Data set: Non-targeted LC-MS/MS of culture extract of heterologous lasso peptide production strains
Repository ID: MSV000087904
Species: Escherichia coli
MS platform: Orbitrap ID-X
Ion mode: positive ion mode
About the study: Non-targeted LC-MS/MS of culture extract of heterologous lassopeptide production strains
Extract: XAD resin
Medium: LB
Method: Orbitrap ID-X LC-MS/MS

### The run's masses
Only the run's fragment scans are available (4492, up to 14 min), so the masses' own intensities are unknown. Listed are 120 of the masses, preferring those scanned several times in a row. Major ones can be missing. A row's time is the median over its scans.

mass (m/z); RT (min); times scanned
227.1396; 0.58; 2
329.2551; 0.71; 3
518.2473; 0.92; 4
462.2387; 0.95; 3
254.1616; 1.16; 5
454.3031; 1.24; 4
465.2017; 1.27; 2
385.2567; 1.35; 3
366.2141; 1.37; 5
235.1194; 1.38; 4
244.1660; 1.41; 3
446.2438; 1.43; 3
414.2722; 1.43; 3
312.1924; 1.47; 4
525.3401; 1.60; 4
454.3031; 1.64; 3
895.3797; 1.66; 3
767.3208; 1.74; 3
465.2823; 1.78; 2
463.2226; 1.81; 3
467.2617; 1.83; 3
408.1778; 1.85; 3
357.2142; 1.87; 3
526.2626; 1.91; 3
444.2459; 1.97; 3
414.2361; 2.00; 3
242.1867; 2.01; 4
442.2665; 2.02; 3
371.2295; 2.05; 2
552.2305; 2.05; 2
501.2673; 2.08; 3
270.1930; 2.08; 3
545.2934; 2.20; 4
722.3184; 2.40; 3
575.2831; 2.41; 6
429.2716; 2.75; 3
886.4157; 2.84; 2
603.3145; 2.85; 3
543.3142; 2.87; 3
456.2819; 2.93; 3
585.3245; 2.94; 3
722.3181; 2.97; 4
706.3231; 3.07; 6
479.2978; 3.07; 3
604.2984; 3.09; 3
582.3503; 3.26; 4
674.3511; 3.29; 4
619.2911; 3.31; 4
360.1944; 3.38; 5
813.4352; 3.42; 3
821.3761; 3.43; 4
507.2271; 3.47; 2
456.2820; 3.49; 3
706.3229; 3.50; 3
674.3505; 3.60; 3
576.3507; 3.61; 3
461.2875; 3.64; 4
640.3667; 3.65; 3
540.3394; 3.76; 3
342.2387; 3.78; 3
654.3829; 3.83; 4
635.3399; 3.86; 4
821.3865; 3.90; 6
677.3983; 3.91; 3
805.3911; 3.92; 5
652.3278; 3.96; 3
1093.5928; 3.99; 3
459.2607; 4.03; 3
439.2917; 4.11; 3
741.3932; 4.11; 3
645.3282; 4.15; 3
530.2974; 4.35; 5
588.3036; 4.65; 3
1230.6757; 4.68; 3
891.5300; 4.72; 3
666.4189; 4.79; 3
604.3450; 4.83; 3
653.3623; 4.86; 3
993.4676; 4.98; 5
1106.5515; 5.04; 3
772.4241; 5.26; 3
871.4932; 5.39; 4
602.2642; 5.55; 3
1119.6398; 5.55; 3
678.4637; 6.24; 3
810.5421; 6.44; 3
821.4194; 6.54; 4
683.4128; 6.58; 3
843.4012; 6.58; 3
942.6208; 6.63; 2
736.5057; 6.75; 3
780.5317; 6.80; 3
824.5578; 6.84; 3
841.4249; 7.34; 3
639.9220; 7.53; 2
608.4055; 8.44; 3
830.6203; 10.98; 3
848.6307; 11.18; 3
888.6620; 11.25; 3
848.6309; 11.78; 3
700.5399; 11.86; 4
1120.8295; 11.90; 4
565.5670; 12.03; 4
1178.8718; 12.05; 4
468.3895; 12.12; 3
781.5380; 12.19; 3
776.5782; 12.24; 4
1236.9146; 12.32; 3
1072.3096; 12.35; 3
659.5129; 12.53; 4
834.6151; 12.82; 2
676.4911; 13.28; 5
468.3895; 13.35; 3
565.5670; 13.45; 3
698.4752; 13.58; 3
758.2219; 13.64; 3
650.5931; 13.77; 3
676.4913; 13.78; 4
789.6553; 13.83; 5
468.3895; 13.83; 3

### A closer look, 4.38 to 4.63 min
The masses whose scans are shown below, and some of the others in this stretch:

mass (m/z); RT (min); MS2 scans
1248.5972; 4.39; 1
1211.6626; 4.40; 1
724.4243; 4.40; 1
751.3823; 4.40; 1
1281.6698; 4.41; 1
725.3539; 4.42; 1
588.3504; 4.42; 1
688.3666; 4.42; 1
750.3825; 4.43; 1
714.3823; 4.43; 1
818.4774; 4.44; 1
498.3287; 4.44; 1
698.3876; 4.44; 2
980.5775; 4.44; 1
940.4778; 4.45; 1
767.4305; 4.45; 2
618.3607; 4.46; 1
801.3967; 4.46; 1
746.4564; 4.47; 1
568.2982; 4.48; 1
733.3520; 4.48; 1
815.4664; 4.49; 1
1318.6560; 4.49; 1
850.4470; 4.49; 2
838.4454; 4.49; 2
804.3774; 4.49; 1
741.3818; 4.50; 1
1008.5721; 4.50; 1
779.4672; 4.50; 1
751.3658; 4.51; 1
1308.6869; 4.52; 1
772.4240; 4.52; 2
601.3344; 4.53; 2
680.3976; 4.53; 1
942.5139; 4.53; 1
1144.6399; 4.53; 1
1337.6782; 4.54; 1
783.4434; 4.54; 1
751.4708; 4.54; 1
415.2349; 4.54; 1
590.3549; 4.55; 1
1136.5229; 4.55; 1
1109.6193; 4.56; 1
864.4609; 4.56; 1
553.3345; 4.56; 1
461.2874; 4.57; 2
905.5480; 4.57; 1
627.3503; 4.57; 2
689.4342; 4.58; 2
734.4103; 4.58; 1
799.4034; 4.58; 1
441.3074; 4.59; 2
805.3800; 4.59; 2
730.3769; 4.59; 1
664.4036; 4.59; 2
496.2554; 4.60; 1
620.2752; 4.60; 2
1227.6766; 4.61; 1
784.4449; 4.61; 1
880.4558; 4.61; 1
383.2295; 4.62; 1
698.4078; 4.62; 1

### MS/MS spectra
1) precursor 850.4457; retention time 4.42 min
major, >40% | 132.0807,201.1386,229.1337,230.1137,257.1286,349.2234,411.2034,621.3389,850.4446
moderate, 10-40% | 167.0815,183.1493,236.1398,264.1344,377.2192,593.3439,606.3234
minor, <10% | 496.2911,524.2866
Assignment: Best ion formula, uncertain: C42H60N9O10+.
Peak formulas, by exact mass:
  132.0807 C9H10N+
  167.0815 C8H11N2O2+
  183.1493 C10H19N2O+
  201.1386 C13H17N2+
  229.1337 C14H17N2O+
  230.1137 C9H16N3O4+
  236.1398 C12H18N3O2+
  257.1286 C15H17N2O2+
  264.1344 C13H18N3O3+
  850.4446 C42H60N9O10+ (precursor)

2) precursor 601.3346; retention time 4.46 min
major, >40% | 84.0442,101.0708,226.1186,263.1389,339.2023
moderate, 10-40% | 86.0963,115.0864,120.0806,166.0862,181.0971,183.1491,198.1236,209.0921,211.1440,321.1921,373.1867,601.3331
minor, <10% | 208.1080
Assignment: Likely formula C30H44N6O7 ([M+H]+, ion C30H45N6O7+). Likely class: Carboxylic acids and derivatives.
Peak formulas, by exact mass:
  84.0442 C4H6NO+
  86.0963 C5H12N+
  101.0708 C4H9N2O+
  115.0864 C5H11N2O+
  120.0806 C8H10N+
  166.0862 C9H12NO2+
  181.0971 C9H13N2O2+
  183.1491 C10H19N2O+
  198.1236 C9H16N3O2+
  208.1080 C10H14N3O2+
  209.0921 C10H13N2O3+
  211.1440 C11H19N2O2+
  226.1186 C10H16N3O3+
  263.1389 C14H19N2O3+
  339.2023 C16H27N4O4+
  373.1867 C19H25N4O4+
  601.3331 C30H45N6O7+ (precursor)

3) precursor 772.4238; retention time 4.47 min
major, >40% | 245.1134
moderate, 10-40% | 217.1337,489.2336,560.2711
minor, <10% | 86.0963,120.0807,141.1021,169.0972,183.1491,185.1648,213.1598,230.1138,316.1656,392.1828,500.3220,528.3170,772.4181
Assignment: Likely formula C38H57N7O10 ([M+H]+, ion C38H58N7O10+).
Peak formulas, by exact mass:
  86.0963 C5H12N+
  120.0807 C8H10N+
  141.1021 C7H13N2O+
  169.0972 C8H13N2O2+
  183.1491 C10H19N2O+
  185.1648 C10H21N2O+
  213.1598 C11H21N2O2+
  217.1337 C13H17N2O+
  230.1138 C9H16N3O4+
  245.1134 C10H17N2O5+
  316.1656 C17H22N3O3+
  489.2336 C24H33N4O7+
  560.2711 C27H38N5O8+
  772.4181 C38H58N7O10+ (precursor)

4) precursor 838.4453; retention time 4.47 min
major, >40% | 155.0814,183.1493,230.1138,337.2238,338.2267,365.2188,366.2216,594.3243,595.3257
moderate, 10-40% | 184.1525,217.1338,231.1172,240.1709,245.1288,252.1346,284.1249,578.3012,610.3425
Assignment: Likely formula C41H59N9O10 ([M+H]+, ion C41H60N9O10+). This scan alone may not settle the call.
Peak formulas, by exact mass:
  155.0814 C7H11N2O2+
  183.1493 C10H19N2O+
  217.1338 C13H17N2O+
  230.1138 C9H16N3O4+
  240.1709 C12H22N3O2+
  245.1288 C14H17N2O2+
  252.1346 C12H18N3O3+
  337.2238 C17H29N4O3+
  338.2267 C10H28N9O4+
  594.3243 C27H44N7O8+

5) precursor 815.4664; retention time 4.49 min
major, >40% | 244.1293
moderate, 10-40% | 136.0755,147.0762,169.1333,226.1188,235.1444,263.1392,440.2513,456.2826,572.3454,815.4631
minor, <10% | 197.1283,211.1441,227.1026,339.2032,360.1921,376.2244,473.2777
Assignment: By mass alone: 169.1333 C9H17N2O+, 147.0762 C5H11N2O3+, 136.0755 C8H10NO+. No formula scored well. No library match.

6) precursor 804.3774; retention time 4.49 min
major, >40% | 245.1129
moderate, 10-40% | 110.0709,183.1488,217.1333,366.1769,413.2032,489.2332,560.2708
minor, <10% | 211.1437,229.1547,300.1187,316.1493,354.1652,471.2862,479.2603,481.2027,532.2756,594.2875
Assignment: By mass alone: 110.0709 C5H8N3+. No formula scored well. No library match.

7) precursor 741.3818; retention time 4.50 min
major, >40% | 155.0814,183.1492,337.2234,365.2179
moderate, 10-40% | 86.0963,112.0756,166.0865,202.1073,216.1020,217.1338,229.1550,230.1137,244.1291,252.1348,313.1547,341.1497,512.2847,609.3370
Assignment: Best ion formula, uncertain: C37H53N6O10+. This ion alone may not settle the call.
Peak formulas, by exact mass:
  86.0963 C5H12N+
  112.0756 C6H10NO+
  155.0814 C7H11N2O2+
  166.0865 C9H12NO2+
  183.1492 C10H19N2O+
  202.1073 C9H16NO4+
  216.1020 C13H14NO2+
  217.1338 C13H17N2O+
  229.1550 C11H21N2O3+
  230.1137 C9H16N3O4+
  244.1291 C10H18N3O4+
  252.1348 C12H18N3O3+
  313.1547 C18H21N2O3+

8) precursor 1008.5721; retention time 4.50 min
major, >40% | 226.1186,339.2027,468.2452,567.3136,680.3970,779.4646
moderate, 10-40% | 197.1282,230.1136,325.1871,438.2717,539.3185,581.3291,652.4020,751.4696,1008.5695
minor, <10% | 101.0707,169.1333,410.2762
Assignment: [M+H]+ of C46H77N11O14; a weak lead is CCC(C)C(NC(=O)C(CCC(=O)O)NC(=O)C(CC(C)C)NC(=O)C(CCC(N)=O)NC(=O)C1CCCN1C(=O)C(N)C(C)C)C(=O)NC(C(=O)N1CCCC1C(=O)NC(CC(N)=O)C(=O)O)C(C)C or something close to it. Likely class: Peptidomimetics.
Peak formulas, by exact mass:
  101.0707 C4H9N2O+
  169.1333 C9H17N2O+
  197.1282 C10H17N2O2+
  226.1186 C10H16N3O3+
  230.1136 C9H16N3O4+
  1008.5695 C46H78N11O14+ (precursor)
Ranked candidates for C46H77N11O14 [M+H]+:
  CCC(C)C(NC(=O)C(CCC(=O)O)NC(=O)C(CC(C)C)NC(=O)C(CCC(N)=O)NC(=O)C1CCCN1C(=O)C(N)C(C)C)C(=O)NC(C(=O)N1CCCC1C(=O)NC(CC(N)=O)C(=O)O)C(C)C 0.18
  something else 0.82

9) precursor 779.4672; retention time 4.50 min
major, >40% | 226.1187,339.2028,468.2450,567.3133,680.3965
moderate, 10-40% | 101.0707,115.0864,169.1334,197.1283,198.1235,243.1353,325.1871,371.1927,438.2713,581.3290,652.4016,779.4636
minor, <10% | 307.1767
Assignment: Likely formula C37H62N8O10 ([M+H]+, ion C37H63N8O10+). Likely class: Carboxylic acids and derivatives.
Peak formulas, by exact mass:
  101.0707 C4H9N2O+
  115.0864 C5H11N2O+
  169.1334 C9H17N2O+
  197.1283 C10H17N2O2+
  198.1235 C9H16N3O2+
  226.1187 C10H16N3O3+
  243.1353 C12H15N6+
  307.1767 C15H23N4O3+
  468.2450 C21H34N5O7+
  567.3133 C26H43N6O8+
  581.3290 C27H45N6O8+
  652.4016 C31H54N7O8+
  680.3965 C32H54N7O9+ loss of C5H9NO
  779.4636 C37H63N8O10+ (precursor)

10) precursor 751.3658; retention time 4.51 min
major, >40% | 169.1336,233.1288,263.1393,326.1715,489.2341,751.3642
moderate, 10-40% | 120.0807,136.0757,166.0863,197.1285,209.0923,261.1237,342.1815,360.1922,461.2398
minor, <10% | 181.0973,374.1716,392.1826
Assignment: [M+H]+ of C38H50N6O10; a weak lead is CC(C)C(NC(=O)C1CCCN1C(=O)C(N)Cc1ccc(O)cc1)C(=O)NC(CCC(=O)O)C(=O)N1CCCC1C(=O)NC(Cc1ccccc1)C(=O)O or something close to it. Likely class: Carboxylic acids and derivatives.
Peak formulas, by exact mass:
  120.0807 C8H10N+
  136.0757 C8H10NO+
  166.0863 C9H12NO2+
  169.1336 C9H17N2O+
  181.0973 C9H13N2O2+
  197.1285 C10H17N2O2+
  209.0923 C10H13N2O3+
  233.1288 C13H17N2O2+
  261.1237 C14H17N2O3+
  263.1393 C14H19N2O3+
  326.1715 C15H24N3O5+
  342.1815 C19H24N3O3+
  360.1922 C19H26N3O4+
  374.1716 C19H24N3O5+
  392.1826 C19H26N3O6+
  489.2341 C24H33N4O7+
  751.3642 C38H51N6O10+ (precursor)

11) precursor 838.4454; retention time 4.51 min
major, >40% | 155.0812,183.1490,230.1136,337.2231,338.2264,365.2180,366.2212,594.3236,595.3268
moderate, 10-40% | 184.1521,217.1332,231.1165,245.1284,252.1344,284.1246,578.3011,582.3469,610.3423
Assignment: Likely formula C41H59N9O10 ([M+H]+, ion C41H60N9O10+).
Peak formulas, by exact mass:
  155.0812 C7H11N2O2+
  183.1490 C10H19N2O+
  217.1332 C13H17N2O+
  230.1136 C9H16N3O4+
  245.1284 C14H17N2O2+
  252.1344 C12H18N3O3+
  338.2264 C10H28N9O4+
Ranked candidates for C41H59N9O10 [M+H]+:
  CCC(C)C(NC(=O)C1CCCN1C(=O)CNC(=O)C1CCCN1C(=O)C(Cc1ccccc1)NC(=O)C1CCCN1)C(=O)N1CCCC1C(=O)NC(CC(N)=O)C(=O)O 0.11
  something else 0.89

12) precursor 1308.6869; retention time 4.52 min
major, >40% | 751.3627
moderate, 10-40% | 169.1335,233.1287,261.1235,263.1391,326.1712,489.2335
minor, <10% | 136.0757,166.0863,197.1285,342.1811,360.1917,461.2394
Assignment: By mass alone: 169.1335 C9H17N2O+, 136.0757 C8H10NO+. No formula scored well. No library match.

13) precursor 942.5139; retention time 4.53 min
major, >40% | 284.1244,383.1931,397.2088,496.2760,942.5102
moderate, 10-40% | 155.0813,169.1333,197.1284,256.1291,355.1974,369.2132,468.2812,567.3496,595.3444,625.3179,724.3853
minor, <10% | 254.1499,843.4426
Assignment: Likely formula C42H71N9O15 ([M+H]+, ion C42H72N9O15+).
Peak formulas, by exact mass:
  155.0813 C7H11N2O2+
  169.1333 C9H17N2O+
  197.1284 C10H17N2O2+
  254.1499 C12H20N3O3+
  256.1291 C11H18N3O4+
  843.4426 C37H63N8O14+ loss of C5H9NO
  942.5102 C42H72N9O15+ (precursor)

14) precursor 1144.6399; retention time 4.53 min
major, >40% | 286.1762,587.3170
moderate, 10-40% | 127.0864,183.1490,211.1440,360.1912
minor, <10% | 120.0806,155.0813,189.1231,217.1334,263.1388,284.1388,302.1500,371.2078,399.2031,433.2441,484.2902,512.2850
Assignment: By mass alone: 155.0813 C7H11N2O2+, 127.0864 C6H11N2O+. No formula scored well. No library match.

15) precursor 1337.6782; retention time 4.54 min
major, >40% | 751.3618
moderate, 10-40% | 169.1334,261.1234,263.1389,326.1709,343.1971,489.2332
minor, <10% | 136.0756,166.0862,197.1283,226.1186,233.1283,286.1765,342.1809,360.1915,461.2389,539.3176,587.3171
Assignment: By mass alone: 169.1334 C9H17N2O+, 136.0756 C8H10NO+. No formula scored well. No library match.

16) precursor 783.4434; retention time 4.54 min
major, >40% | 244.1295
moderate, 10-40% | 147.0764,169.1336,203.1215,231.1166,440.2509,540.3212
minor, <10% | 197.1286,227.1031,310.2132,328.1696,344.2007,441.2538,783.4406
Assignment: Likely formula C36H62N8O9S ([M+H]+, ion C36H63N8O9S+).
Peak formulas, by exact mass:
  147.0764 C5H11N2O3+
  169.1336 C9H17N2O+
  203.1215 C9H19N2OS+
  310.2132 C16H28N3O3+
  440.2509 C20H34N5O6+
  783.4406 C36H63N8O9S+ (precursor)

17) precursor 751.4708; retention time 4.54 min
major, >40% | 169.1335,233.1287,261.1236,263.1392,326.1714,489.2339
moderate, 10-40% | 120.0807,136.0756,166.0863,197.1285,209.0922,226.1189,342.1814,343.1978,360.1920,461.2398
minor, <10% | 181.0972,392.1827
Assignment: Best ion formula, uncertain: C36H63N8O9+. This scan alone may not settle the call.
Peak formulas, by exact mass:
  120.0807 C8H10N+
  136.0756 C8H10NO+
  166.0863 C9H12NO2+
  169.1335 C9H17N2O+
  181.0972 C9H13N2O2+
  197.1285 C10H17N2O2+
  209.0922 C10H13N2O3+
  226.1189 C10H16N3O3+
  233.1287 C13H17N2O2+
  261.1236 C14H17N2O3+
  263.1392 C14H19N2O3+
  342.1814 C19H24N3O3+
  461.2398 C23H33N4O6+
  489.2339 C24H33N4O7+

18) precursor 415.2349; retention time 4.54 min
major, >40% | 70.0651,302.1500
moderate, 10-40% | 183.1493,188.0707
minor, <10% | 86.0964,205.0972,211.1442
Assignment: Likely formula C22H30N4O4 ([M+H]+, ion C22H31N4O4+). Likely class: Carboxylic acids and derivatives.
Peak formulas, by exact mass:
  70.0651 C4H8N+
  86.0964 C5H12N+
  183.1493 C10H19N2O+
  188.0707 C11H10NO2+
  205.0972 C11H13N2O2+
  211.1442 C11H19N2O2+
  302.1500 C16H20N3O3+
Ranked candidates for C22H30N4O4 [M+H]+:
  CC(C)CC(N)C(=O)N1CCCC1C(=O)NC(Cc1c[nH]c2ccccc12)C(=O)O 0.17
  CCC(C)C(N)C(=O)N1CCCC1C(=O)NC(Cc1c[nH]c2ccccc12)C(=O)O 0.06
  something else 0.77

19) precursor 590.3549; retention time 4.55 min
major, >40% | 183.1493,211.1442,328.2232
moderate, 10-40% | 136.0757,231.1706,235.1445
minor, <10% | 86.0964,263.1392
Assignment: Likely formula C30H47N5O7 ([M+H]+, ion C30H48N5O7+).
Peak formulas, by exact mass:
  86.0964 C5H12N+
  136.0757 C8H10NO+
  183.1493 C10H19N2O+
  211.1442 C11H19N2O2+
  231.1706 C11H23N2O3+
  235.1445 C13H19N2O2+
  263.1392 C14H19N2O3+
  328.2232 C16H30N3O4+
Ranked candidates for C30H47N5O7 [M+H]+:
  CC(C)CC(NC(=O)C1CCCN1C(=O)C(NC(=O)C(N)Cc1ccc(O)cc1)C(C)C)C(=O)NC(C(=O)O)C(C)C (in silico) 0.06
  CCC(C)C(NC(=O)C1CCCN1C(=O)C(NC(=O)C(N)Cc1ccc(O)cc1)C(C)C)C(=O)NC(C(=O)O)C(C)C (in silico) 0.04
  something else 0.90

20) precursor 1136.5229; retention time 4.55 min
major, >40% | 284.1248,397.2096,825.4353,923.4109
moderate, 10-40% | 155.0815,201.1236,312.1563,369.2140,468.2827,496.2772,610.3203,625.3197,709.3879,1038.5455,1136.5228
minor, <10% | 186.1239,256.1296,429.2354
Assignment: Neutral losses: H3PO4 to 1038.5455. By mass alone: 155.0815 C7H11N2O2+. No formula scored well. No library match.

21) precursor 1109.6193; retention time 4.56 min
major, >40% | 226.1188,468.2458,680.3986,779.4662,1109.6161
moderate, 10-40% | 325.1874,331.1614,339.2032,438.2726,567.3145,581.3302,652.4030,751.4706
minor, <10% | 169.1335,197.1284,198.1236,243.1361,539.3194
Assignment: By mass alone: 169.1335 C9H17N2O+. No formula scored well. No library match.

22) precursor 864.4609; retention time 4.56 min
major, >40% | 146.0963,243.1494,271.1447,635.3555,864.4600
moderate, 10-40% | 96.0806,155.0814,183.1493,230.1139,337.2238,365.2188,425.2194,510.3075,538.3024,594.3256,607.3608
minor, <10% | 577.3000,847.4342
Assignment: Best ion formula, uncertain: C43H62N9O10+.
Peak formulas, by exact mass:
  96.0806 C6H10N+
  146.0963 C10H12N+
  155.0814 C7H11N2O2+
  183.1493 C10H19N2O+
  243.1494 C15H19N2O+
  271.1447 C16H19N2O2+
  337.2238 C17H29N4O3+
  847.4342 C43H59N8O10+ loss of NH3
  864.4600 C43H62N9O10+ (precursor)

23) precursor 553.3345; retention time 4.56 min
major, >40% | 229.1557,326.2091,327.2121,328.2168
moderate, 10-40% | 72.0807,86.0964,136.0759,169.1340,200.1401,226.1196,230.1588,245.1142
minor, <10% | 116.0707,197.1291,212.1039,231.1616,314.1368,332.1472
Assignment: [M+H]+ of C26H44N6O7; a weak lead is CCC(C)C(NC(=O)C(N)CC(N)=O)C(=O)N1CCCC1C(=O)N1CCCC1C(=O)NC(CC(C)C)C(=O)O or something close to it. Likely class: Polypeptides. This scan alone may not settle the call.
Peak formulas, by exact mass:
  72.0807 C4H10N+
  86.0964 C5H12N+
  116.0707 C5H10NO2+
  136.0759 C8H10NO+
  169.1340 C9H17N2O+
  197.1291 C10H17N2O2+
  200.1401 C9H18N3O2+
  226.1196 C12H18O4+•
  245.1142 C11H13N6O+
Ranked candidates for C26H44N6O7 [M+H]+:
  CCC(C)C(NC(=O)C(N)CC(N)=O)C(=O)N1CCCC1C(=O)N1CCCC1C(=O)NC(CC(C)C)C(=O)O 0.28
  CCC(C)C(NC(=O)C1CCCN1C(=O)C1CCCN1C(=O)C(NC(=O)C(N)CC(N)=O)C(C)CC)C(=O)O (in silico) 0.08
  something else 0.64

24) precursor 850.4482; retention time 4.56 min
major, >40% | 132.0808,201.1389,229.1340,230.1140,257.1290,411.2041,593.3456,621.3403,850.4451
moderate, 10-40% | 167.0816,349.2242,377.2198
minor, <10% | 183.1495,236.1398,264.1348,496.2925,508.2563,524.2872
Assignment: Best ion formula, uncertain: C42H60N9O10+.
Peak formulas, by exact mass:
  132.0808 C9H10N+
  167.0816 C8H11N2O2+
  183.1495 C10H19N2O+
  201.1389 C13H17N2+
  229.1340 C14H17N2O+
  236.1398 C12H18N3O2+
  257.1290 C15H17N2O2+
  264.1348 C13H18N3O3+
  349.2242 C18H29N4O3+
  850.4451 C42H60N9O10+ (precursor)

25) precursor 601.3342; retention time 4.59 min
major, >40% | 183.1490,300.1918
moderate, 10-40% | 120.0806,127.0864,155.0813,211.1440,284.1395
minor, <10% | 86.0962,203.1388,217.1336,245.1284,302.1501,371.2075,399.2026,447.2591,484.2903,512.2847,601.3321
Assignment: Likely formula C30H44N6O7 ([M+H]+, ion C30H45N6O7+). This scan alone may not settle the call.
Peak formulas, by exact mass:
  86.0962 C5H12N+
  120.0806 C8H10N+
  127.0864 C6H11N2O+
  155.0813 C7H11N2O2+
  183.1490 C10H19N2O+
  203.1388 C9H19N2O3+
  211.1440 C11H19N2O2+
  217.1336 C13H17N2O+
  245.1284 C14H17N2O2+
  284.1395 C16H18N3O2+
  300.1918 C14H26N3O4+
  302.1501 C16H20N3O3+
  399.2026 C21H27N4O4+
  447.2591 C23H35N4O5+
  484.2903 C26H38N5O4+
  512.2847 C27H38N5O5+ loss of C3H7NO2
  601.3321 C30H45N6O7+ (precursor)

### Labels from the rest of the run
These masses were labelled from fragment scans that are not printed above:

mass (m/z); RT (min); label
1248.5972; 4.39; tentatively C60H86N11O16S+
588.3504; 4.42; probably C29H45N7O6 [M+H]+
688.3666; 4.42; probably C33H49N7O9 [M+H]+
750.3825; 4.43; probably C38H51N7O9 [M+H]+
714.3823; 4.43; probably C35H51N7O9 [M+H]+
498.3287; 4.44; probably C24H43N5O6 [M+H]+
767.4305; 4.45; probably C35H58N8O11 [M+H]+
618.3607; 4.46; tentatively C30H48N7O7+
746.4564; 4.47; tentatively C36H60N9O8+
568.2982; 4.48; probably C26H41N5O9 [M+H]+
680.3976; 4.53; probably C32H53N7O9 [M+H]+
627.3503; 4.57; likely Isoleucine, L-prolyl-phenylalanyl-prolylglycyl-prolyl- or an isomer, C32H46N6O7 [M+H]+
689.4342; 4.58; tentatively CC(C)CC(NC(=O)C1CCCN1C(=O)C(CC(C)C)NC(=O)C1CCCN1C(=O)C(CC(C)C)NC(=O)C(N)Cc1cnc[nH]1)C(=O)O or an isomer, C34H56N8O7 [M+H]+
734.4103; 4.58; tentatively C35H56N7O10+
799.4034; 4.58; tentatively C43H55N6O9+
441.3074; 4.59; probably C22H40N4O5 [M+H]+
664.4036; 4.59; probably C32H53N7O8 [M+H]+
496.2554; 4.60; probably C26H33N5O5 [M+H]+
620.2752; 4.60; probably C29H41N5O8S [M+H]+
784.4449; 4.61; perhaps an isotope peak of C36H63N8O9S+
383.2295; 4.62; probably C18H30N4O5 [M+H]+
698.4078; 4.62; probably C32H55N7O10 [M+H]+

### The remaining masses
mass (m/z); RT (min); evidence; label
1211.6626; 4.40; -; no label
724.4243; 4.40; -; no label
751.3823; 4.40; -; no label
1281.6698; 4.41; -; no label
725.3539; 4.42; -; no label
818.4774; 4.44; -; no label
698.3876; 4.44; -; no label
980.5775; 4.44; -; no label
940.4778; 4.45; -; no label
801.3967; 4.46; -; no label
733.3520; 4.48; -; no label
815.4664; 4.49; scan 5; no label
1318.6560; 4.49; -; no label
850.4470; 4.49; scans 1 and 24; tentatively C42H60N9O10+
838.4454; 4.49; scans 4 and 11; probably C41H59N9O10 [M+H]+
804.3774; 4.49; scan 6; no label
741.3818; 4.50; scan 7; tentatively C37H53N6O10+
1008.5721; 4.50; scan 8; tentatively CCC(C)C(NC(=O)C(CCC(=O)O)NC(=O)C(CC(C)C)NC(=O)C(CCC(N)=O)NC(=O)C1CCCN1C(=O)C(N)C(C)C)C(=O)NC(C(=O)N1CCCC1C(=O)NC(CC(N)=O)C(=O)O)C(C)C or an isomer, C46H77N11O14 [M+H]+
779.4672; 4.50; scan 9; probably C37H62N8O10 [M+H]+
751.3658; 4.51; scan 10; tentatively CC(C)C(NC(=O)C1CCCN1C(=O)C(N)Cc1ccc(O)cc1)C(=O)NC(CCC(=O)O)C(=O)N1CCCC1C(=O)NC(Cc1ccccc1)C(=O)O or an isomer, C38H50N6O10 [M+H]+
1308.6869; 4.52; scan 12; no label
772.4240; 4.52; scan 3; probably C38H57N7O10 [M+H]+
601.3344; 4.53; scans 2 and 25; probably C30H44N6O7 [M+H]+
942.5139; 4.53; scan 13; probably C42H71N9O15 [M+H]+
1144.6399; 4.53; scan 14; no label
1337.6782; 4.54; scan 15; no label
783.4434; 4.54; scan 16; probably C36H62N8O9S [M+H]+
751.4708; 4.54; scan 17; tentatively C36H63N8O9+
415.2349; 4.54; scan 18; probably C22H30N4O4 [M+H]+
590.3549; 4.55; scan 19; probably C30H47N5O7 [M+H]+
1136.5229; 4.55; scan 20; no label
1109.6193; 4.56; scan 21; no label
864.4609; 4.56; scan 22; tentatively C43H62N9O10+
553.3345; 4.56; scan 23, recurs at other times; tentatively CCC(C)C(NC(=O)C(N)CC(N)=O)C(=O)N1CCCC1C(=O)N1CCCC1C(=O)NC(CC(C)C)C(=O)O or an isomer, C26H44N6O7 [M+H]+ (perhaps background, or a peak's tail)
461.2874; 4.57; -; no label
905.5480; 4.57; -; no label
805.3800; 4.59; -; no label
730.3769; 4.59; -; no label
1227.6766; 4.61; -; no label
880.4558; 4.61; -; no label